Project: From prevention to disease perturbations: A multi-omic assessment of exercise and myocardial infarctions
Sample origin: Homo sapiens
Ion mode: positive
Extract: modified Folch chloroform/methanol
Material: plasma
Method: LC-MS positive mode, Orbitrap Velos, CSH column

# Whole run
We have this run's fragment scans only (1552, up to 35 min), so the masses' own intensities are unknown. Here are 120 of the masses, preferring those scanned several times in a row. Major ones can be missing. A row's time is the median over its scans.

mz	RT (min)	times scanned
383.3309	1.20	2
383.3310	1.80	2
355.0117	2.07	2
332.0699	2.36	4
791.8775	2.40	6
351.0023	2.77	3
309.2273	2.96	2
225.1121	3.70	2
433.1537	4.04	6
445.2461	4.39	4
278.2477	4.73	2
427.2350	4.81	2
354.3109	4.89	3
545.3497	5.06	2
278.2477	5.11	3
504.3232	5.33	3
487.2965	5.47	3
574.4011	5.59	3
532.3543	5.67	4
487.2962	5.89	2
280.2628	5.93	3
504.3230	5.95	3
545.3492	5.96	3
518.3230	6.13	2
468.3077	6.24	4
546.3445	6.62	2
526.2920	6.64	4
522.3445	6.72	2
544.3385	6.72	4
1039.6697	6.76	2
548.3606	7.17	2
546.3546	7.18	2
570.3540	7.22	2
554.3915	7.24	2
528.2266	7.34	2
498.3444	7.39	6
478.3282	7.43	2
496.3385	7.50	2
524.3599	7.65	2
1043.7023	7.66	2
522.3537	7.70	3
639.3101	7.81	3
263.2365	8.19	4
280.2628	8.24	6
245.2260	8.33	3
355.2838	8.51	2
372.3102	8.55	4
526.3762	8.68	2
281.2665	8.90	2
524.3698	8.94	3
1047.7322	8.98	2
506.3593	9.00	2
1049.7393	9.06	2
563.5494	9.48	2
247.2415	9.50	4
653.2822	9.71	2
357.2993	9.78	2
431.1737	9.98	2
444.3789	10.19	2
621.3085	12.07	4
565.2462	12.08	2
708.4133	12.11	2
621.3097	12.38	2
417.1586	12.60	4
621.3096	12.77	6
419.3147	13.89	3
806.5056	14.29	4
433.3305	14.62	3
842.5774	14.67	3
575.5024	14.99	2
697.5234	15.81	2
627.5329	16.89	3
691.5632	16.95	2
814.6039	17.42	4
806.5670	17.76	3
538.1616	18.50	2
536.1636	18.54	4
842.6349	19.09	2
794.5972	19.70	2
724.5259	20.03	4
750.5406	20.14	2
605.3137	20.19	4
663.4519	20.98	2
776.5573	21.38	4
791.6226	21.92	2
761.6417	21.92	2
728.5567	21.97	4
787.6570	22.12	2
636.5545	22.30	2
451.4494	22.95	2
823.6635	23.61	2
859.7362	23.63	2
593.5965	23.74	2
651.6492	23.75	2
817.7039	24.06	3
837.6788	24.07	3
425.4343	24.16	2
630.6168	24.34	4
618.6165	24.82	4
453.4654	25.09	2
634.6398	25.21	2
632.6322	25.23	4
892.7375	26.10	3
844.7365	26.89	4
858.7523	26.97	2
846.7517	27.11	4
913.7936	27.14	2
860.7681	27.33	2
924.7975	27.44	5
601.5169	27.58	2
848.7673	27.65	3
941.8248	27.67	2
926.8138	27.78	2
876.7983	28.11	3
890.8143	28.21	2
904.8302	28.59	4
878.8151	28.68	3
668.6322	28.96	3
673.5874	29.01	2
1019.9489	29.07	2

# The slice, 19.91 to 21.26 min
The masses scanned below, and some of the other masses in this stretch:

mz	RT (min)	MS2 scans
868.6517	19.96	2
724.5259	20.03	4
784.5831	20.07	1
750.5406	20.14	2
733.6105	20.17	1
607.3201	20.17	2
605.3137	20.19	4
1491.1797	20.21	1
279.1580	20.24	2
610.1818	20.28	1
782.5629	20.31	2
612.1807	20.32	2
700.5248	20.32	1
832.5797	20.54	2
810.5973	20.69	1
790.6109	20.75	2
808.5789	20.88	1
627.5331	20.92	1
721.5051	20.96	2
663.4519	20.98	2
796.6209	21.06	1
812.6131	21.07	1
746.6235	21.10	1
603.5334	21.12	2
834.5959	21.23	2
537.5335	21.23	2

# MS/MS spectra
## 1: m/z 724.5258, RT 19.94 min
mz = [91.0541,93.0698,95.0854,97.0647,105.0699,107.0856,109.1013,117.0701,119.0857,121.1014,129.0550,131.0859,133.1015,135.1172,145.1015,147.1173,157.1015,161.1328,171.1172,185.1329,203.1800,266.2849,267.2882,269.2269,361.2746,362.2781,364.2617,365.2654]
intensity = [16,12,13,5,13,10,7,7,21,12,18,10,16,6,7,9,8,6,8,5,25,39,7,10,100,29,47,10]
Ion formula C41H75NO7P+; adduct and structure open. Confidence 1.00. Class: Glycerophospholipids.
Peak formulas, by exact mass: 91.0541: C7H7+; 93.0698: C7H9+; 95.0854: C7H11+; 97.0647: C6H9O+; 105.0699: C8H9+; 107.0856: C8H11+; 109.1013: C8H13+; 117.0701: C9H9+; 119.0857: C9H11+; 121.1014: C9H13+; 129.0550: C6H9O3+; 131.0859: C10H11+; 133.1015: C10H13+; 135.1172: C10H15+; 145.1015: C11H13+; 147.1173: C11H15+; 157.1015: C12H13+; 161.1328: C12H17+; 171.1172: C13H15+; 185.1329: C14H17+; 203.1800: C15H23+; 266.2849: C18H36N+; 269.2269: C20H29+; 361.2746: C23H37O3+

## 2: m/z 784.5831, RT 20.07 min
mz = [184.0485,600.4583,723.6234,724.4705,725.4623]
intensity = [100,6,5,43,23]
Tentative composition C44H83NO8P+. A better scan would help confirm this. Confidence 0.70.
Peak formulas, by exact mass: 600.4583: C30H67NO8P+ (loss of C14H16)

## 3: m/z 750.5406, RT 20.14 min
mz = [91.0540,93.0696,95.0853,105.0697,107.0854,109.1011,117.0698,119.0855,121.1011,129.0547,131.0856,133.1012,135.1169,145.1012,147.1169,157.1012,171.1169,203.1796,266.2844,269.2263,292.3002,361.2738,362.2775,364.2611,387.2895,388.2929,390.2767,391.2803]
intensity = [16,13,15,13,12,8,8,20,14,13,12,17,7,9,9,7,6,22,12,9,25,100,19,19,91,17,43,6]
Ion formula C43H77NO7P+; adduct and structure open. Confidence 1.00.
Peak formulas, by exact mass: 91.0540: C7H7+; 93.0696: C7H9+; 95.0853: C7H11+; 105.0697: C8H9+; 107.0854: C8H11+; 109.1011: C8H13+; 117.0698: C9H9+; 119.0855: C9H11+; 121.1011: C9H13+; 129.0547: C6H9O3+; 131.0856: C10H11+; 133.1012: C10H13+; 135.1169: C10H15+; 145.1012: C11H13+; 147.1169: C11H15+; 157.1012: C12H13+; 171.1169: C13H15+; 203.1796: C15H23+; 266.2844: C18H36N+; 269.2263: C20H29+; 292.3002: C20H38N+; 361.2738: C23H37O3+; 364.2611: C18H39NO4P+; 387.2895: C25H39O3+; 390.2767: C20H41NO4P+

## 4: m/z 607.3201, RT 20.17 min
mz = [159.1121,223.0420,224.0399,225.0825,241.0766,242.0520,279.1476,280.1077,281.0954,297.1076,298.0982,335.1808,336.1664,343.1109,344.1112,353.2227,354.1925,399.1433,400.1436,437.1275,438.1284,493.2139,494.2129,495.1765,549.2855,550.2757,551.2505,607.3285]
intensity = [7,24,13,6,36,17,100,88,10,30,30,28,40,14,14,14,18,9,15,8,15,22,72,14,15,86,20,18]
Tentative composition C33H51O6P2+. What was isolated is the M+2 isotope of that ion.

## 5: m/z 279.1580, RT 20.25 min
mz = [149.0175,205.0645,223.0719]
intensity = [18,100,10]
Ion formula C16H23O4+; adduct and structure open. A better scan would help confirm this. Much of the strong signal is not assigned to this ion.

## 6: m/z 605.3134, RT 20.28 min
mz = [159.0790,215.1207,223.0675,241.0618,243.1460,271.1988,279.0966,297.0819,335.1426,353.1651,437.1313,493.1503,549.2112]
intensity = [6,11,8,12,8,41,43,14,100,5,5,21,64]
Ion formula C33H51O6P2+; adduct and structure open. A better scan would help confirm this.

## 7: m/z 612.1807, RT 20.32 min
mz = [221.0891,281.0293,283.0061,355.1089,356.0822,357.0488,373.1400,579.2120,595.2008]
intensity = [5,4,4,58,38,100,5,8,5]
Candidate ion formulas, none certain: C29H30N3O12+, score 0.10. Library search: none.

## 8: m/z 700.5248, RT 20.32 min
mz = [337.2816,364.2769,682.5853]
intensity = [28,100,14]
Ion formula C39H75NO7P+; adduct and structure open. A better scan would help confirm this. Confidence 0.97.

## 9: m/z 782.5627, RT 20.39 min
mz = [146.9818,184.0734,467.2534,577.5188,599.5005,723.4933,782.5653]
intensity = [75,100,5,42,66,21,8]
Ion formula C42H82NNaO8P+; adduct and structure open. Confidence 0.97.
Peak formulas, by exact mass: 146.9818: C2H5NaO4P+; 467.2534: C23H41NaO6P+; 723.4933: C39H73NaO8P+ (loss of C3H9N); 782.5653: C42H82NNaO8P+ precursor

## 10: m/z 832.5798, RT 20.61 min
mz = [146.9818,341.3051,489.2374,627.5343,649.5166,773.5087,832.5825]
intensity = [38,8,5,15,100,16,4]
A weak lead: PC 38:4, C46H84NO8P, [M+Na]+. Confidence 0.50.
Peak formulas, by exact mass: 146.9818: C2H5NaO4P+; 341.3051: C21H41O3+; 489.2374: C25H39NaO6P+; 773.5087: C43H75NaO8P+ (loss of C3H9N); 832.5825: C46H84NNaO8P+ precursor

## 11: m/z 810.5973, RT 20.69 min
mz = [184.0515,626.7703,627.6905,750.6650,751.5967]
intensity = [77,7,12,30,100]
Ion C46H85NO8P+, likely [M+H]+ of C46H84NO8P; structure open. A better scan would help confirm this. Confidence 0.91.
Peak formulas, by exact mass: 751.5967: C45H84O6P+ (loss of CHNO2)

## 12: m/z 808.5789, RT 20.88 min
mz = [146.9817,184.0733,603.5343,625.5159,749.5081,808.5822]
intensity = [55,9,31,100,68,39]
Tentative composition C44H84NNaO8P+. Confidence 0.64. Class: Glycerophospholipids.
Peak formulas, by exact mass: 146.9817: C2H5NaO4P+; 749.5081: C41H75NaO8P+ (loss of C3H9N); 808.5822: C44H84NNaO8P+ precursor

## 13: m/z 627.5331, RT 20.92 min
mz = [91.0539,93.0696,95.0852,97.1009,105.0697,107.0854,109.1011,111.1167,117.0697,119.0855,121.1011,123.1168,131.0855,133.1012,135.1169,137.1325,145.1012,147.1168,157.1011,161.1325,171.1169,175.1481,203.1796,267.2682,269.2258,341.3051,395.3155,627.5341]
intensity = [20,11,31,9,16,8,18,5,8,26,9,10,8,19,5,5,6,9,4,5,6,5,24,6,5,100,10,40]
Tentative composition C41H71O4+.
Peak formulas, by exact mass: 91.0539: C7H7+; 93.0696: C7H9+; 95.0852: C7H11+; 97.1009: C7H13+; 105.0697: C8H9+; 107.0854: C8H11+; 109.1011: C8H13+; 111.1167: C8H15+; 117.0697: C9H9+; 119.0855: C9H11+; 121.1011: C9H13+; 123.1168: C9H15+; 131.0855: C10H11+; 133.1012: C10H13+; 135.1169: C10H15+; 137.1325: C10H17+; 145.1012: C11H13+; 147.1168: C11H15+; 157.1011: C12H13+; 161.1325: C12H17+; 171.1169: C13H15+; 175.1481: C13H19+; 203.1796: C15H23+; 267.2682: C18H35O+; 269.2258: C20H29+; 341.3051: C21H41O3+; 395.3155: C24H43O4+; 627.5341: C41H71O4+ precursor

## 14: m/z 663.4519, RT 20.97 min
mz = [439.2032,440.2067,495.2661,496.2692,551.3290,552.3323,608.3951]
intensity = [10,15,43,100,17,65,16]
Likely Tris(2,4-di-tert-butylphenyl)phosphate, CC(C)(C)c1ccc(OP(=O)(Oc2ccc(C(C)(C)C)cc2C(C)(C)C)Oc2ccc(C(C)(C)C)cc2C(C)(C)C)c(C(C)(C)C)c1 (C42H63O4P, [M+H]+).

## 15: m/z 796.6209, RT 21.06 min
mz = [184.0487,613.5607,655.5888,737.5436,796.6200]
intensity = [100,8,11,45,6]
Ion C46H87NO7P+, likely [M+H-H2O]+ of C46H88NO8P; structure open. A better scan would help confirm this. Confidence 0.73.

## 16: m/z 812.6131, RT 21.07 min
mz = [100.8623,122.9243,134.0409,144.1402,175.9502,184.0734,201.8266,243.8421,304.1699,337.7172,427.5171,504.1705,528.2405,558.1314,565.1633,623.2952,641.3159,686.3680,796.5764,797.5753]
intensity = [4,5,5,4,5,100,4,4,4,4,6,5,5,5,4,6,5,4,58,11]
[M+H]+ of PC 38:3, C46H86NO8P (rule-based lipid annotation).
Peak formulas, by exact mass: 184.0734: C5H15NO4P+; 304.1699: C21H22NO+

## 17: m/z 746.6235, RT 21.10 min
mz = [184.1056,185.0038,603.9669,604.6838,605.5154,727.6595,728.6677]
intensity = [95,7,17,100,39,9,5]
Tentative composition C42H86N2O6P+. What was isolated is the M+1 isotope of that ion.

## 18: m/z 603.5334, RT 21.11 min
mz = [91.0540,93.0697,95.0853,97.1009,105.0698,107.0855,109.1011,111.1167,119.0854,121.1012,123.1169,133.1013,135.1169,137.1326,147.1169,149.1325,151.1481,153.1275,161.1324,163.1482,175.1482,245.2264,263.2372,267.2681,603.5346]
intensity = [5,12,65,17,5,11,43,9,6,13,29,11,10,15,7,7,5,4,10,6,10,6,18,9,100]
Ion C39H71O4+, likely [M+H-H2O]+ of C39H72O5; structure open. Confidence 0.92.
Peak formulas, by exact mass: 91.0540: C7H7+; 93.0697: C7H9+; 95.0853: C7H11+; 97.1009: C7H13+; 105.0698: C8H9+; 107.0855: C8H11+; 109.1011: C8H13+; 111.1167: C8H15+; 119.0854: C9H11+; 121.1012: C9H13+; 123.1169: C9H15+; 133.1013: C10H13+; 135.1169: C10H15+; 137.1326: C10H17+; 147.1169: C11H15+; 149.1325: C11H17+; 151.1481: C11H19+; 153.1275: C10H17O+; 161.1324: C12H17+; 163.1482: C12H19+; 175.1482: C13H19+; 245.2264: C18H29+; 263.2372: C18H31O+; 267.2681: C18H35O+; 603.5346: C39H71O4+ precursor

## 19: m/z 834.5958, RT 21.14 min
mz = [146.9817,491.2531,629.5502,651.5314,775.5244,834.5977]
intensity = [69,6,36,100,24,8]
Tentative composition C46H86NNaO8P+. Confidence 0.59.
Peak formulas, by exact mass: 146.9817: C2H5NaO4P+; 491.2531: C25H41NaO6P+; 775.5244: C43H77NaO8P+ (loss of C3H9N); 834.5977: C46H86NNaO8P+ precursor

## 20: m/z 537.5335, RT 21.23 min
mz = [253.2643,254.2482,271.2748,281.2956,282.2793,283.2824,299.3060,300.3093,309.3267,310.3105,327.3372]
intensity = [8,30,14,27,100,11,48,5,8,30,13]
Tentatively N-[2-(hexadecanoylamino)ethyl]hexadecanamide, CCCCCCCCCCCCCCCC(=O)NCCNC(=O)CCCCCCCCCCCCCCC or a related isomer (C34H68N2O2, [M+H]+). Confidence 0.56. Class: Fatty Acyls.
Peak formulas, by exact mass: 253.2643: C16H33N2+; 254.2482: C16H32NO+; 271.2748: C16H35N2O+; 281.2956: C18H37N2+; 282.2793: C18H36NO+; 299.3060: C18H39N2O+; 309.3267: C20H41N2+; 310.3105: C20H40NO+; 327.3372: C20H43N2O+

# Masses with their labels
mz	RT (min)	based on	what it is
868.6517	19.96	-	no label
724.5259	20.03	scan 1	C41H75NO7P+
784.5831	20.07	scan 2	tentatively C44H83NO8P+
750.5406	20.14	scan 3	C43H77NO7P+
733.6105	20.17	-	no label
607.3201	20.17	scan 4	perhaps an isotope peak of C33H51O6P2+
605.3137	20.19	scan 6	probably C33H51O6P2+
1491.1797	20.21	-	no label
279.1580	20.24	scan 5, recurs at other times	probably C16H23O4+ (the spectrum may be mixed) (perhaps background, or a peak's tail)
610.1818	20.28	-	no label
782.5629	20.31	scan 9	C42H82NNaO8P+
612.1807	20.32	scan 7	no label
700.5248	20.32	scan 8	probably C39H75NO7P+
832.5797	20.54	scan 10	tentatively PC 38:4, C46H84NO8P [M+Na]+
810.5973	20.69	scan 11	probably C46H84NO8P [M+H]+
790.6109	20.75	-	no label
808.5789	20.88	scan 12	tentatively C44H84NNaO8P+
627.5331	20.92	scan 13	tentatively C41H71O4+
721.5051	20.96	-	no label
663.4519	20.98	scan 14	likely Tris(2,4-di-tert-butylphenyl)phosphate, C42H63O4P [M+H]+, usually a lab contaminant
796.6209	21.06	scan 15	probably C46H88NO8P [M+H-H2O]+
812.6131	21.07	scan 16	PC 38:3, C46H86NO8P [M+H]+
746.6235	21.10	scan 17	perhaps an isotope peak of C42H86N2O6P+
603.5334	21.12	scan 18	probably C39H72O5 [M+H-H2O]+
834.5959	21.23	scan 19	tentatively C46H86NNaO8P+
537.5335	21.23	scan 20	tentatively N-[2-(hexadecanoylamino)ethyl]hexadecanamide or an isomer, C34H68N2O2 [M+H]+, usually a lab contaminant